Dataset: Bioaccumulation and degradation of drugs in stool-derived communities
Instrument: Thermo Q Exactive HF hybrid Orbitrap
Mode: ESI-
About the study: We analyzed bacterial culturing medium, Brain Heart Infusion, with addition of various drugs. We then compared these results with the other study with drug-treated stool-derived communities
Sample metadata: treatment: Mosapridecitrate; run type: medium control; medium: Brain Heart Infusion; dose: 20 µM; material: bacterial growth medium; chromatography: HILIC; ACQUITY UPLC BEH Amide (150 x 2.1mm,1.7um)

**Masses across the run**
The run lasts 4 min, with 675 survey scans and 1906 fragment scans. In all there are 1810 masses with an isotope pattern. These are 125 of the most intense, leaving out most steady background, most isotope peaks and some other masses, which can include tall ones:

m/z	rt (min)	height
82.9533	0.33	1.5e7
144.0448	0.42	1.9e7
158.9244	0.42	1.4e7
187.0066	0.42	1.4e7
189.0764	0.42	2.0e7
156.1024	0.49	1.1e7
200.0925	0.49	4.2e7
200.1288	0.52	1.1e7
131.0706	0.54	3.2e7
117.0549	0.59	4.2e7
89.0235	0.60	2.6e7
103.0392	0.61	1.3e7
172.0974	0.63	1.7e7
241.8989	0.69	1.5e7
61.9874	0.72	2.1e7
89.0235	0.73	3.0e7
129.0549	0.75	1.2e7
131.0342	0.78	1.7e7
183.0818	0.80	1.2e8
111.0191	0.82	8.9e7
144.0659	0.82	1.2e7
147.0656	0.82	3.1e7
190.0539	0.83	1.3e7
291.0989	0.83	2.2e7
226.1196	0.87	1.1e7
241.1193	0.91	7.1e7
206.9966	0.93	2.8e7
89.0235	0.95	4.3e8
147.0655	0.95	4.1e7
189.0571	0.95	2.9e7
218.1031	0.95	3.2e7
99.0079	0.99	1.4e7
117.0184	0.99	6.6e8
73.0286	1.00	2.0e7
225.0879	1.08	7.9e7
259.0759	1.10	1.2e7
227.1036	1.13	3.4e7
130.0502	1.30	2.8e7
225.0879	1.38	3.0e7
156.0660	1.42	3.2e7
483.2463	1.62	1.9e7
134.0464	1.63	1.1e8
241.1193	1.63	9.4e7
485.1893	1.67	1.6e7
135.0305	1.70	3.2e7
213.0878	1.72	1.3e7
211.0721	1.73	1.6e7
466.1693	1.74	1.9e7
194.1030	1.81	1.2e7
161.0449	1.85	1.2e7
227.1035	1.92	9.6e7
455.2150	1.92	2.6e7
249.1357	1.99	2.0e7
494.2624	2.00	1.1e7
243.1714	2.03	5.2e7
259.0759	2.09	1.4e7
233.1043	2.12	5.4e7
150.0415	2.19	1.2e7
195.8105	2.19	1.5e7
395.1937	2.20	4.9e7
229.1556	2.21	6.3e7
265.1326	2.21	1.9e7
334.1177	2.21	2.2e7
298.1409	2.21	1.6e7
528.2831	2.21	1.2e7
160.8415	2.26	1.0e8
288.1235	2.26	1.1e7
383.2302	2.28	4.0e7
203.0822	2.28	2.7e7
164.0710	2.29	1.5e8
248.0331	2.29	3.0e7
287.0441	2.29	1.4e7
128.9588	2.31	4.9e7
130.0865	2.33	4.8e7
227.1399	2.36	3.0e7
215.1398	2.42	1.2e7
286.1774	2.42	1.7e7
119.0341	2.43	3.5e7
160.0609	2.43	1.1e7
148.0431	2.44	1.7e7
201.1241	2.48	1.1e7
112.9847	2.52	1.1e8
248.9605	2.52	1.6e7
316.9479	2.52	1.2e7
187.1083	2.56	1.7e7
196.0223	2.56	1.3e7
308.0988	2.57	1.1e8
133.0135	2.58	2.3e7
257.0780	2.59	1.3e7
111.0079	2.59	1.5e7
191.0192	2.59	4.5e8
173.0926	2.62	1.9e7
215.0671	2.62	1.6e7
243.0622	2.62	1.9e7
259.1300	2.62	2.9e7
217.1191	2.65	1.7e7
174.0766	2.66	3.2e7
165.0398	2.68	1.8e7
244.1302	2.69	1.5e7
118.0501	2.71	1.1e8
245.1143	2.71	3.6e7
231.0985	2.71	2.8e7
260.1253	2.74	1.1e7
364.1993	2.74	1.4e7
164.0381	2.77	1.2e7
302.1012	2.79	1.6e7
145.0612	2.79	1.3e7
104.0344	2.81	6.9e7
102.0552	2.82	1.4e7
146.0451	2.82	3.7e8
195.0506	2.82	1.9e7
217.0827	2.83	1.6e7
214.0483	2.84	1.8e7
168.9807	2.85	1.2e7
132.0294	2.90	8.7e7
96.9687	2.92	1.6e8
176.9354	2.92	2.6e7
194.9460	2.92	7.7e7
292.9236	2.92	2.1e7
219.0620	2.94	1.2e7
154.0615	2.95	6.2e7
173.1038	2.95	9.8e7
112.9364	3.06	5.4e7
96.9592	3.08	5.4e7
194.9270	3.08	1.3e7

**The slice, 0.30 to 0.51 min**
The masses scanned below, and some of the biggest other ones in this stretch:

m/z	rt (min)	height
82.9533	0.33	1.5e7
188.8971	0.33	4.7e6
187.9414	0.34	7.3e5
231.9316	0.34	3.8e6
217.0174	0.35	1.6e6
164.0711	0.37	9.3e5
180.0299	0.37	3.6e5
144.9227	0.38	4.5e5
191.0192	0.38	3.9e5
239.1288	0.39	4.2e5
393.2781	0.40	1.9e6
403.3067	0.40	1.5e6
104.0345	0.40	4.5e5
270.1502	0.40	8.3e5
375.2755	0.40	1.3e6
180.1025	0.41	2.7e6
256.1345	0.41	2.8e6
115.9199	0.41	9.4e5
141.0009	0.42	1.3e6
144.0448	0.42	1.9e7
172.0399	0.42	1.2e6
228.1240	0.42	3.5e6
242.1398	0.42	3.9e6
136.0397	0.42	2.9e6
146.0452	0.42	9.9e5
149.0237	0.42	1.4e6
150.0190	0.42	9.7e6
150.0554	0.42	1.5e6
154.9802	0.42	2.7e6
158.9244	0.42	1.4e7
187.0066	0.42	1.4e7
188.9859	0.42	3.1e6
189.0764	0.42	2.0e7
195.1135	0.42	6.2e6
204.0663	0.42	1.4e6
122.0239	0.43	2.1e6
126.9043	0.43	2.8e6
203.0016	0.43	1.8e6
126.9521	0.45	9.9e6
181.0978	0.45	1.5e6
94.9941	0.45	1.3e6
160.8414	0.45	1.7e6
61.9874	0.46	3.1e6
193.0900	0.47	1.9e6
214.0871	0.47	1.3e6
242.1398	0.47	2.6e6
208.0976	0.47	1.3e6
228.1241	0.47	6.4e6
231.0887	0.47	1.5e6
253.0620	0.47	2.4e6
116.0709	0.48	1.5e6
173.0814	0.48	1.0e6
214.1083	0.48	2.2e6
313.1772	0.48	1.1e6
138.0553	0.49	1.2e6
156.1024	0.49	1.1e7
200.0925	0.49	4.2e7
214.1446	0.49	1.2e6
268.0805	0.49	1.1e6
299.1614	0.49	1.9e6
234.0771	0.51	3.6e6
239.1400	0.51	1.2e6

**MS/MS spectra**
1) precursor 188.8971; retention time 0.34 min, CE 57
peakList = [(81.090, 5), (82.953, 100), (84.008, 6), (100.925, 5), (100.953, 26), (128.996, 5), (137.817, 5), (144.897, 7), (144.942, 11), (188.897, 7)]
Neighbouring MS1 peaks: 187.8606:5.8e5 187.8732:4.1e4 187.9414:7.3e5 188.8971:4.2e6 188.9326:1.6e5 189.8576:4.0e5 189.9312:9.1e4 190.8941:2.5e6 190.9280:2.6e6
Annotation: Reads as inorganic or metal-containing ion. Confidence 0.80.

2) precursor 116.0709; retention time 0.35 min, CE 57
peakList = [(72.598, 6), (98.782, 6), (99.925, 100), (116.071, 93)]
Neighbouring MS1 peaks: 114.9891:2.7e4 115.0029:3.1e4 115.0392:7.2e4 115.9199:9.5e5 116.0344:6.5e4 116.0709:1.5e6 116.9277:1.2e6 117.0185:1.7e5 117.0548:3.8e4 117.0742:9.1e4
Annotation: The ion is C5H10NO2-. This scan alone may not settle the call.

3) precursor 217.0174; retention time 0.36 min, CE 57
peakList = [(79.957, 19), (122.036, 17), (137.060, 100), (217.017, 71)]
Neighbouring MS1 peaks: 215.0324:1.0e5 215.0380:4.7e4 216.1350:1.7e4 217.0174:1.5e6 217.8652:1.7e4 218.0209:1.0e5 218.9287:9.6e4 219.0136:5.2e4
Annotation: Ion C8H9O5S-, likely [M-H]- of C8H10O5S; structure open. Confidence 0.87. Class: Organic sulfuric acids and derivatives.
Peaks:
  217.017 precursor
  137.060 C8H9O2- loss of SO3
Candidates for C8H10O5S [M-H]-, with the chance of each:
  2-methoxy-4-methylphenol sulfate, COc1cc(C)ccc1OS(=O)(=O)O 0.39
  none of these 0.61

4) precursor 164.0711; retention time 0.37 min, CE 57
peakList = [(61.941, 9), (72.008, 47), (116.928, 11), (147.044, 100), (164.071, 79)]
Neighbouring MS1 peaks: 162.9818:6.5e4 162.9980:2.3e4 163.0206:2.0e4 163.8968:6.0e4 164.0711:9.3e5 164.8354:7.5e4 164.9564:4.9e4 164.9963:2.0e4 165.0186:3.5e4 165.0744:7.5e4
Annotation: Likely Phenylalanine, NC(Cc1ccccc1)C(=O)O or a close isomer (C9H11NO2, [M-H]-). Confidence 0.82. Class: Carboxylic acids and derivatives.
Peaks:
  164.071 precursor
  147.044 C9H7O2- loss of NH3
  72.008 C2H2NO2- loss of C7H8
Candidates for C9H11NO2 [M-H]-, with the chance of each:
  Phenylalanine, NC(Cc1ccccc1)C(=O)O 0.45
  none of these 0.55

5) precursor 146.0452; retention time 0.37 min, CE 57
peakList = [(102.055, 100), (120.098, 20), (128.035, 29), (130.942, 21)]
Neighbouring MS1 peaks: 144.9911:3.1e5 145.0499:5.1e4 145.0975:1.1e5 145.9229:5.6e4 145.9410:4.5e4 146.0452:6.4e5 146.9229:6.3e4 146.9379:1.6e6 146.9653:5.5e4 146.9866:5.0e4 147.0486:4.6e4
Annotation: Likely glutamic acid, NC(CCC(=O)O)C(=O)O (C5H9NO4, [M-H]-). Confidence 0.73. Class: Carboxylic acids and derivatives.
Peaks:
  128.035 C5H6NO3- loss of H2O
  102.055 C4H8NO2- loss of CO2
Candidates for C5H9NO4 [M-H]-, with the chance of each:
  glutamic acid, NC(CCC(=O)O)C(=O)O 0.73
  none of these 0.27

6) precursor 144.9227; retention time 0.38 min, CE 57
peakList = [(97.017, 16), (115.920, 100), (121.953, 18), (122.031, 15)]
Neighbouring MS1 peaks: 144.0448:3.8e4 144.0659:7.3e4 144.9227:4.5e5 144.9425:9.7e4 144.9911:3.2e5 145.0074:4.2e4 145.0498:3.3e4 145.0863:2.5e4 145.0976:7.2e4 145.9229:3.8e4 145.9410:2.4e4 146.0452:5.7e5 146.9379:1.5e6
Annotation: Reads as inorganic or metal-containing ion. Confidence 0.65. The spectrum may be mixed.

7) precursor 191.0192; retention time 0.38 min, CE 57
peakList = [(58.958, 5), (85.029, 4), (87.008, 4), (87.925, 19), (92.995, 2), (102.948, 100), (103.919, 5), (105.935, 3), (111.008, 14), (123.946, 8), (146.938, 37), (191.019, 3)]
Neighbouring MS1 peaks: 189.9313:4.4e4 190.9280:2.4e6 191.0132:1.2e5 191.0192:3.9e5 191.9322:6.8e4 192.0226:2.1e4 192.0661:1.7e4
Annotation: The ion is C6H7O7-. Much of the strong signal is not assigned to this ion. The spectrum may be mixed.

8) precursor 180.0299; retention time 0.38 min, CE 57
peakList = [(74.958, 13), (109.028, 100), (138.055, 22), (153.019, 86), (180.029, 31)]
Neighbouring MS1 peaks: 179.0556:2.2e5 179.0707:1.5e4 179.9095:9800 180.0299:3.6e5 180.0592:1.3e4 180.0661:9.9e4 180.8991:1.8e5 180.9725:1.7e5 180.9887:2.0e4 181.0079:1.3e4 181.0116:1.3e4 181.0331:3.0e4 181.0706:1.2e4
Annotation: Ion C8H6NO4-, likely [M-H]- of C8H7NO4; structure open. Confidence 0.85.
Peaks:
  180.029 precursor
  153.019 C7H5O4- loss of HCN
  109.028 C6H5O2- loss of C2HNO2

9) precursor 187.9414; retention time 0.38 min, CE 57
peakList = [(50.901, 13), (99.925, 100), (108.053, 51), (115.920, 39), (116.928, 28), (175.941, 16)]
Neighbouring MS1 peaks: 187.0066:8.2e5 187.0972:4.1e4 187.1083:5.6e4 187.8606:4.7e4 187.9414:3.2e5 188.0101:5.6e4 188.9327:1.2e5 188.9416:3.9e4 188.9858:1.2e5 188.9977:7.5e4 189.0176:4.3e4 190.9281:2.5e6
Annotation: Reads as inorganic or metal-containing ion. Confidence 0.80.

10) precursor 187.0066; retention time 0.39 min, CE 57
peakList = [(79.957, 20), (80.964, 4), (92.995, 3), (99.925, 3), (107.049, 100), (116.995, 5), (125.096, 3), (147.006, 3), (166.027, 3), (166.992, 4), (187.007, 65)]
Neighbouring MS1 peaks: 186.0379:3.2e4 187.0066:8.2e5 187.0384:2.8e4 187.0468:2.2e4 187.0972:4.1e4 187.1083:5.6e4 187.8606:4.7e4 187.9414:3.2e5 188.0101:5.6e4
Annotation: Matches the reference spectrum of p-Cresol sulfate. Formula C7H8O4S, ion [M-H]-, structure OS(=O)(=O)Oc1ccc(C)cc1. Belongs to Organic sulfuric acids and derivatives.
Peaks:
  187.007 precursor
  107.049 C7H7O- (*Oc1ccc(C)cc1)
  80.964 HO3S-

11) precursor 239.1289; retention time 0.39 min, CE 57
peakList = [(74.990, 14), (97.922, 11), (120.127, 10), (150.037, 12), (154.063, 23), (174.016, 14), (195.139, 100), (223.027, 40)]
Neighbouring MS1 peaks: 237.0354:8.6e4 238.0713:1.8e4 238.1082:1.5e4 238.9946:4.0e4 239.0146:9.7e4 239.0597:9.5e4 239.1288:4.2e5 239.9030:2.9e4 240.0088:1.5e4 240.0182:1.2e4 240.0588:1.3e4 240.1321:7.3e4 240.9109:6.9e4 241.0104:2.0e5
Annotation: Best ion formula, uncertain: C13H19O4-. Confidence 0.64.
Peaks:
  195.139 C12H19O2- loss of CO2

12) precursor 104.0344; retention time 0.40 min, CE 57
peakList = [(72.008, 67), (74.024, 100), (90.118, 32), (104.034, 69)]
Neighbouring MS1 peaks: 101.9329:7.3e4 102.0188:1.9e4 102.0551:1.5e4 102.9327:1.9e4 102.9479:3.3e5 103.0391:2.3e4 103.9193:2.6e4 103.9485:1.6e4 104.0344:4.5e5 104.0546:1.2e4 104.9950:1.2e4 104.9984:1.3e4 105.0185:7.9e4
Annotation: [M-H]- of C3H7NO3; best candidate, uncertain: SERINE, NC(CO)C(=O)O. Confidence 0.63.
Peaks:
  104.034 precursor
  74.024 C2H4NO2- loss of CH2O
  72.008 C2H2NO2- loss of CH4O
Candidates for C3H7NO3 [M-H]-, with the chance of each:
  SERINE, NC(CO)C(=O)O 0.63
  2,3-dihydroxypropanamide, NC(=O)C(O)CO 0.05
  none of these 0.32

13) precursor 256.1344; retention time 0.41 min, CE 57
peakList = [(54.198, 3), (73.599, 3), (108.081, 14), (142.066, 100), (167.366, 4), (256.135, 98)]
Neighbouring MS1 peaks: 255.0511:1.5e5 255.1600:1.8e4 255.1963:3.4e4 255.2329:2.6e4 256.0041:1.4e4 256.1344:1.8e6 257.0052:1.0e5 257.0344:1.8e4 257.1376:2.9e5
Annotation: Best ion formula, uncertain: C16H18NO2-. Confidence 0.78.
Peaks:
  256.135 precursor
  142.066 C10H8N-
  108.081 C7H10N-

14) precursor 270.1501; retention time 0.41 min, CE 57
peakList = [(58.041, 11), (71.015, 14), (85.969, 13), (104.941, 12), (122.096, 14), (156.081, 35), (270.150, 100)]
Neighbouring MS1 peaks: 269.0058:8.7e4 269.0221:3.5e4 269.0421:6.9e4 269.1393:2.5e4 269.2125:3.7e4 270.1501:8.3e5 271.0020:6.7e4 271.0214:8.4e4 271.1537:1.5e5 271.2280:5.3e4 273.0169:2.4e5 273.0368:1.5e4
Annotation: Best ion formula, uncertain: C17H20NO2-. Confidence 0.68.
Peaks:
  270.150 precursor
  156.081 C11H10N-
  122.096 C8H12N-

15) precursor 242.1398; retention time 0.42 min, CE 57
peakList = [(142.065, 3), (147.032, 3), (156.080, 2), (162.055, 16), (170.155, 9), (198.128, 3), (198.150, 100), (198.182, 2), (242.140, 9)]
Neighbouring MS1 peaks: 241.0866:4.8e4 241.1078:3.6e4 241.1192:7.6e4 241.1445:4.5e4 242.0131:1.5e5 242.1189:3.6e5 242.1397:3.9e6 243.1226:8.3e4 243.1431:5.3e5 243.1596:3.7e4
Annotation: Best ion formula, uncertain: C12H20NO4-. Confidence 0.56.
Peaks:
  242.140 precursor
  198.150 C11H20NO2- loss of CO2
  170.155 C10H20NO- loss of C2O3
  162.055 C9H8NO2-

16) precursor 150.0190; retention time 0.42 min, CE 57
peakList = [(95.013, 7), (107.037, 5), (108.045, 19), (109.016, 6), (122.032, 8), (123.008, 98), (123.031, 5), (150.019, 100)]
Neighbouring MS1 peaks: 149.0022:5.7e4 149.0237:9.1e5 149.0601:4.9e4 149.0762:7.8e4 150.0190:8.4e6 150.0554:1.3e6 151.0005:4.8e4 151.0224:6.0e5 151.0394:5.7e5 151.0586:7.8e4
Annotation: Best ion formula, uncertain: C7H4NO3-. Confidence 0.52.
Peaks:
  150.019 precursor
  95.013 C5H3O2- loss of C2HNO
Candidates for C7H5NO3 [M-H]-, with the chance of each:
  N-(3,6-dioxocyclohexa-1,4-dien-1-yl)formamide, O=CNC1=CC(=O)C=CC1=O 0.07
  1,3-benzoxazole-4,7-diol, Oc1ccc(O)c2ocnc12 0.06
  O=CNC1=CC(=O)C(=O)C=C1 (in silico) 0.05
  1,3-benzoxazole-6,7-diol, Oc1ccc2ncoc2c1O 0.03
  none of these 0.79

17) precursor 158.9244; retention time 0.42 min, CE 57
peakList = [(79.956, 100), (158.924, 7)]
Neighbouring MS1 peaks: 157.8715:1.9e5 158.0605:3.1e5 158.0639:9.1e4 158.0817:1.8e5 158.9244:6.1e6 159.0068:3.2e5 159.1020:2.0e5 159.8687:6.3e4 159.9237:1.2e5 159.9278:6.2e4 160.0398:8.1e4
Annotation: [M-H]- of CH4O3S3; best candidate, uncertain: (sulfodisulfanyl)methane, CSSS(=O)(=O)O. This scan alone may not settle the call. Confidence 0.69.
Candidates for CH4O3S3 [M-H]-, with the chance of each:
  (sulfodisulfanyl)methane, CSSS(=O)(=O)O 0.69
  none of these 0.31

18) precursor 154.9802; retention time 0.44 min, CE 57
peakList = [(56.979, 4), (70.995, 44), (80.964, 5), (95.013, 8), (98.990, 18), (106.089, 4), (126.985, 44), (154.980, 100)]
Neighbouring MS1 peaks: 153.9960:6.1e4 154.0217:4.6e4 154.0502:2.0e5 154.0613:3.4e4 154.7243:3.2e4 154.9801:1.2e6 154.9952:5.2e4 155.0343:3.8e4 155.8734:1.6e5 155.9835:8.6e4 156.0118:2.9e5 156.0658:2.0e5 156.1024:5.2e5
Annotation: Ion C6H3O3S-, likely [M-H]- of C6H4O3S; structure open. Confidence 0.76.
Peaks:
  154.980 precursor
  126.985 C5H3O2S- loss of CO
  98.990 C4H3OS- loss of C2O2
  95.013 C5H3O2- loss of COS
  70.995 C3H3S- loss of C3O3
  56.979 C2HS- loss of C4H2O3
Candidates for C6H4O3S [M-H]-, with the chance of each:
  2-hydroxy-6-sulfanylcyclohexa-2,5-diene-1,4-dione, O=C1C=C(O)C(=O)C(S)=C1 0.19
  2-hydroxy-3-sulfanylcyclohexa-2,5-diene-1,4-dione, O=C1C=CC(=O)C(S)=C1O 0.19
  thieno[3,2-b]furan-2,5-diol, Oc1cc2sc(O)cc2o1 0.04
  none of these 0.58

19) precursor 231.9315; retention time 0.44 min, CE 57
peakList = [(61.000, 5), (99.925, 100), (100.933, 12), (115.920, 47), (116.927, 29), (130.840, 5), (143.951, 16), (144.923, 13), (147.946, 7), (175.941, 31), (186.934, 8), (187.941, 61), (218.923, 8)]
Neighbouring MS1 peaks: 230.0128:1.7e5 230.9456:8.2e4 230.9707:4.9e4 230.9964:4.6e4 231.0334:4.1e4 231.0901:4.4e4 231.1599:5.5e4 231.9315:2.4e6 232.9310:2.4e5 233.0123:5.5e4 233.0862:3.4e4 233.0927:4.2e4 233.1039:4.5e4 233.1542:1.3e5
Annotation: Reads as inorganic or metal-containing ion. Confidence 0.80.

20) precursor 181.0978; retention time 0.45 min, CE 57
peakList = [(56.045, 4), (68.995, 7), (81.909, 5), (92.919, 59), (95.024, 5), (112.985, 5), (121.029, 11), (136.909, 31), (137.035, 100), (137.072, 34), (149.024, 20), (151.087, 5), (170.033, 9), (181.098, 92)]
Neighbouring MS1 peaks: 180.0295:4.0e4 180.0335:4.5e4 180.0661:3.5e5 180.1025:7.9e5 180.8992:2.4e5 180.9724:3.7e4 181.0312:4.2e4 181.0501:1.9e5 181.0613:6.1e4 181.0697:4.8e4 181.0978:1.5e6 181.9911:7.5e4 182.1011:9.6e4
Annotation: Ion C9H13N2O2-, likely [M-H]- of C9H14N2O2; structure open. Confidence 0.75.
Peaks:
  181.098 precursor
  151.087 C8H11N2O- loss of CH2O
  137.072 C7H9N2O- loss of C2H4O
  137.035 C6H5N2O2- loss of C3H8
  121.029 C7H5O2- loss of C2H8N2
  95.024 C4H3N2O- loss of C5H10O
Candidates for C9H14N2O2 [M-H]-, with the chance of each:
  5-pentan-2-yl-1H-pyrimidine-2,4-dione, CCCC(C)c1c[nH]c(=O)[nH]c1=O 0.26
  CCC1(CC)C(=O)NC(=O)N=C1C (in silico) 0.07
  6-methyl-5-(2-methylpropyl)-1H-pyrimidine-2,4-dione, Cc1[nH]c(=O)[nH]c(=O)c1CC(C)C 0.05
  5,5-diethyl-2-methyl-1H-pyrimidine-4,6-dione, CCC1(CC)C(=O)N=C(C)NC1=O 0.03
  none of these 0.59

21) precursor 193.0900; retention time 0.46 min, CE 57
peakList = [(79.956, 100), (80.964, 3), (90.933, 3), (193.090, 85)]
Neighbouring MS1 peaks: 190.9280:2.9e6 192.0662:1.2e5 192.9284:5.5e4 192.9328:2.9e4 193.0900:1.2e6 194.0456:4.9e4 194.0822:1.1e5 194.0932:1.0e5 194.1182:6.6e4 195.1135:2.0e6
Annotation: [M-H]- of C8H18O3S; best candidate, uncertain: octane-1-sulfonic acid, CCCCCCCCS(=O)(=O)O. Confidence 0.66. Class: Organic sulfonic acids and derivatives.
Candidates for C8H18O3S [M-H]-, with the chance of each:
  octane-1-sulfonic acid, CCCCCCCCS(=O)(=O)O 0.66
  none of these 0.34

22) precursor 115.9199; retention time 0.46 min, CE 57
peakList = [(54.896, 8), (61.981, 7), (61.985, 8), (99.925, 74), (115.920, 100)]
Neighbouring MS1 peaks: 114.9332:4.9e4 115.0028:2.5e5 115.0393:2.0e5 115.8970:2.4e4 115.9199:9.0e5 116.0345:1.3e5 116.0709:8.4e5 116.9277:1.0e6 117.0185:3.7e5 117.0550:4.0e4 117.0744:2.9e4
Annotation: Reads as inorganic or metal-containing ion. Confidence 0.65. The spectrum may be mixed.

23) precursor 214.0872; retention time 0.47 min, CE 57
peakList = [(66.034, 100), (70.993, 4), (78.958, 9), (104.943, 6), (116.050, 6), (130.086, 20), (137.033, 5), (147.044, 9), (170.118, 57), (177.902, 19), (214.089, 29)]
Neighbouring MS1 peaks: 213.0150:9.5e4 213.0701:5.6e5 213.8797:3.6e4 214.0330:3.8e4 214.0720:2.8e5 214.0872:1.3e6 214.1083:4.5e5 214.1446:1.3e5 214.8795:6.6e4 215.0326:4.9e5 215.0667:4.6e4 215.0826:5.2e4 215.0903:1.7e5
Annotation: Likely 3-phenyl-2-pyrrolylpropanoic acid, O=C(O)C(Cc1ccccc1)n1cccc1 (C13H13NO2, [M-H]-). Confidence 0.79.
Peaks:
  147.044 C9H7O2- (*C(Cc1ccccc1)C(=O)O)
  116.050 C8H6N- loss of C5H6O2
  66.034 C4H4N- (*n1cccc1)
Candidates for C13H13NO2 [M-H]-, with the chance of each:
  3-phenyl-2-pyrrolylpropanoic acid, O=C(O)C(Cc1ccccc1)n1cccc1 0.79
  none of these 0.21

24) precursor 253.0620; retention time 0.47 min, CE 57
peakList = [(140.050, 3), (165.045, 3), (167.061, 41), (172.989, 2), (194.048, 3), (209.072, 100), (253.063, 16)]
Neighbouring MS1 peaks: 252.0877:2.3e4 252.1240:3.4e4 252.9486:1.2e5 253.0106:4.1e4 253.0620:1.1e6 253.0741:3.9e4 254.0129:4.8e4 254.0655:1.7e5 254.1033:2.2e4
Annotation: [M-H]- of C14H10N2O3; best candidate, uncertain: 9H-Pyrido(3,4-b)indole-3-carboxylic acid, 1-acetyl-, CC(=O)c1nc(C(=O)O)cc2c1[nH]c1ccccc12. Confidence 0.65. Class: Harmala alkaloids.
Peaks:
  253.063 precursor
  209.072 C13H9N2O- loss of CO2
  167.061 C11H7N2- loss of C3H2O3
Candidates for C14H10N2O3 [M-H]-, with the chance of each:
  9H-Pyrido(3,4-b)indole-3-carboxylic acid, 1-acetyl-, CC(=O)c1nc(C(=O)O)cc2c1[nH]c1ccccc12 0.65
  1-acetylpyrido[3,4-b]indole-1-carboxylic acid, CC(=O)C1(C(=O)O)N=CC=C2C1=Nc1ccccc12 0.06
  6-acetyl-9H-pyrido[3,4-b]indole-3-carboxylic acid, CC(=O)c1ccc2[nH]c3cnc(C(=O)O)cc3c2c1 0.03
  none of these 0.26

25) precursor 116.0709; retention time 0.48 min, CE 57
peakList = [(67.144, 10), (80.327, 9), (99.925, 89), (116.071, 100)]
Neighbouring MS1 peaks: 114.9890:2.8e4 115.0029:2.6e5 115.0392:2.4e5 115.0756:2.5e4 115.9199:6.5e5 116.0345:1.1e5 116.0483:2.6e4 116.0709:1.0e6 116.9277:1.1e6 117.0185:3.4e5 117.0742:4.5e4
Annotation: The ion is C5H10NO2-. This scan alone may not settle the call.

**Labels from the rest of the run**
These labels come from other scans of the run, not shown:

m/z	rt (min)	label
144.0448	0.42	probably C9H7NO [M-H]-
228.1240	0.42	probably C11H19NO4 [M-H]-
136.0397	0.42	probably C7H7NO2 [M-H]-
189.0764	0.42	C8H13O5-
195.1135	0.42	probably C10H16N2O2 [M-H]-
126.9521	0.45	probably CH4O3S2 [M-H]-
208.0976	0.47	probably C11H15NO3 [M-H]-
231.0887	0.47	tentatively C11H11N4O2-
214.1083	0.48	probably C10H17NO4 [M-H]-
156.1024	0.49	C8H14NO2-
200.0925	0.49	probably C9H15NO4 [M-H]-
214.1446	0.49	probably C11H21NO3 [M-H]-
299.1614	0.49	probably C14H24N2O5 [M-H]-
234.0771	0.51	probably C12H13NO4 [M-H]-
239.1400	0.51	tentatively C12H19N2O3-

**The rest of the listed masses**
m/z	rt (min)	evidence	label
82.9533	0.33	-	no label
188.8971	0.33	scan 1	probably an inorganic or metal-containing ion
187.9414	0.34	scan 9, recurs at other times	probably an inorganic or metal-containing ion (perhaps background, or a peak's tail)
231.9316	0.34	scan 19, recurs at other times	probably an inorganic or metal-containing ion (perhaps background, or a peak's tail)
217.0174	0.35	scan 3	probably C8H10O5S [M-H]-
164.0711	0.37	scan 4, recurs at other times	likely Phenylalanine or an isomer, C9H11NO2 [M-H]- (perhaps background, or a peak's tail)
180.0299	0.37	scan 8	probably C8H7NO4 [M-H]-
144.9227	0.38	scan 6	probably an inorganic or metal-containing ion
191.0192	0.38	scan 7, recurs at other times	probably C6H7O7- (the spectrum may be mixed) (perhaps background, or a peak's tail)
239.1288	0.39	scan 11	tentatively C13H19O4-
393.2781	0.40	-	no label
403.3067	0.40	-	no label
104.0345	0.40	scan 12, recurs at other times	tentatively SERINE, C3H7NO3 [M-H]- (perhaps background, or a peak's tail)
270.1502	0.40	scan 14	tentatively C17H20NO2-
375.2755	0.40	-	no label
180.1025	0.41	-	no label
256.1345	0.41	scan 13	tentatively C16H18NO2-
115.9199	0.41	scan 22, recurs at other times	probably an inorganic or metal-containing ion (perhaps background, or a peak's tail)
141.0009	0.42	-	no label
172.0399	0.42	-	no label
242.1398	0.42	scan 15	tentatively C12H20NO4-
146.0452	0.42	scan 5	likely glutamic acid, C5H9NO4 [M-H]-
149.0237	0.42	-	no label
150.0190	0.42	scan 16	tentatively C7H4NO3-
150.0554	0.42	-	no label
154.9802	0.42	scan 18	probably C6H4O3S [M-H]-
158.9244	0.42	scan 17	tentatively (sulfodisulfanyl)methane, CH4O3S3 [M-H]-
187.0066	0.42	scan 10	putatively p-Cresol sulfate, C7H8O4S [M-H]-
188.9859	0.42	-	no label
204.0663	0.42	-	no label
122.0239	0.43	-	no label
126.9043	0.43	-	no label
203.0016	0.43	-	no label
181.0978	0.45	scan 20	probably C9H14N2O2 [M-H]-
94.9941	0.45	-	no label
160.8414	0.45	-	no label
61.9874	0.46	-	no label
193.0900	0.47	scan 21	tentatively octane-1-sulfonic acid, C8H18O3S [M-H]-, usually a lab contaminant
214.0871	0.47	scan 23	likely 3-phenyl-2-pyrrolylpropanoic acid, C13H13NO2 [M-H]-
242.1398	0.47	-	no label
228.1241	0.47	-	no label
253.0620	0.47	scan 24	tentatively 9H-Pyrido(3,4-b)indole-3-carboxylic acid, 1-acetyl-, C14H10N2O3 [M-H]-
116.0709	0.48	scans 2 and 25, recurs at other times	probably C5H10NO2- (perhaps background, or a peak's tail)
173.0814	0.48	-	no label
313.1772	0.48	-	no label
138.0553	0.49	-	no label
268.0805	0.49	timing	probably [M-H+HCOONa]- of the molecule that gives 200.0925 (C9H15NO4)

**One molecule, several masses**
- At 0.49 min, 2 masses probably come from one molecule, C9H15NO4: 200.0925 [M-H]- and 268.0805 [M-H+HCOONa]-.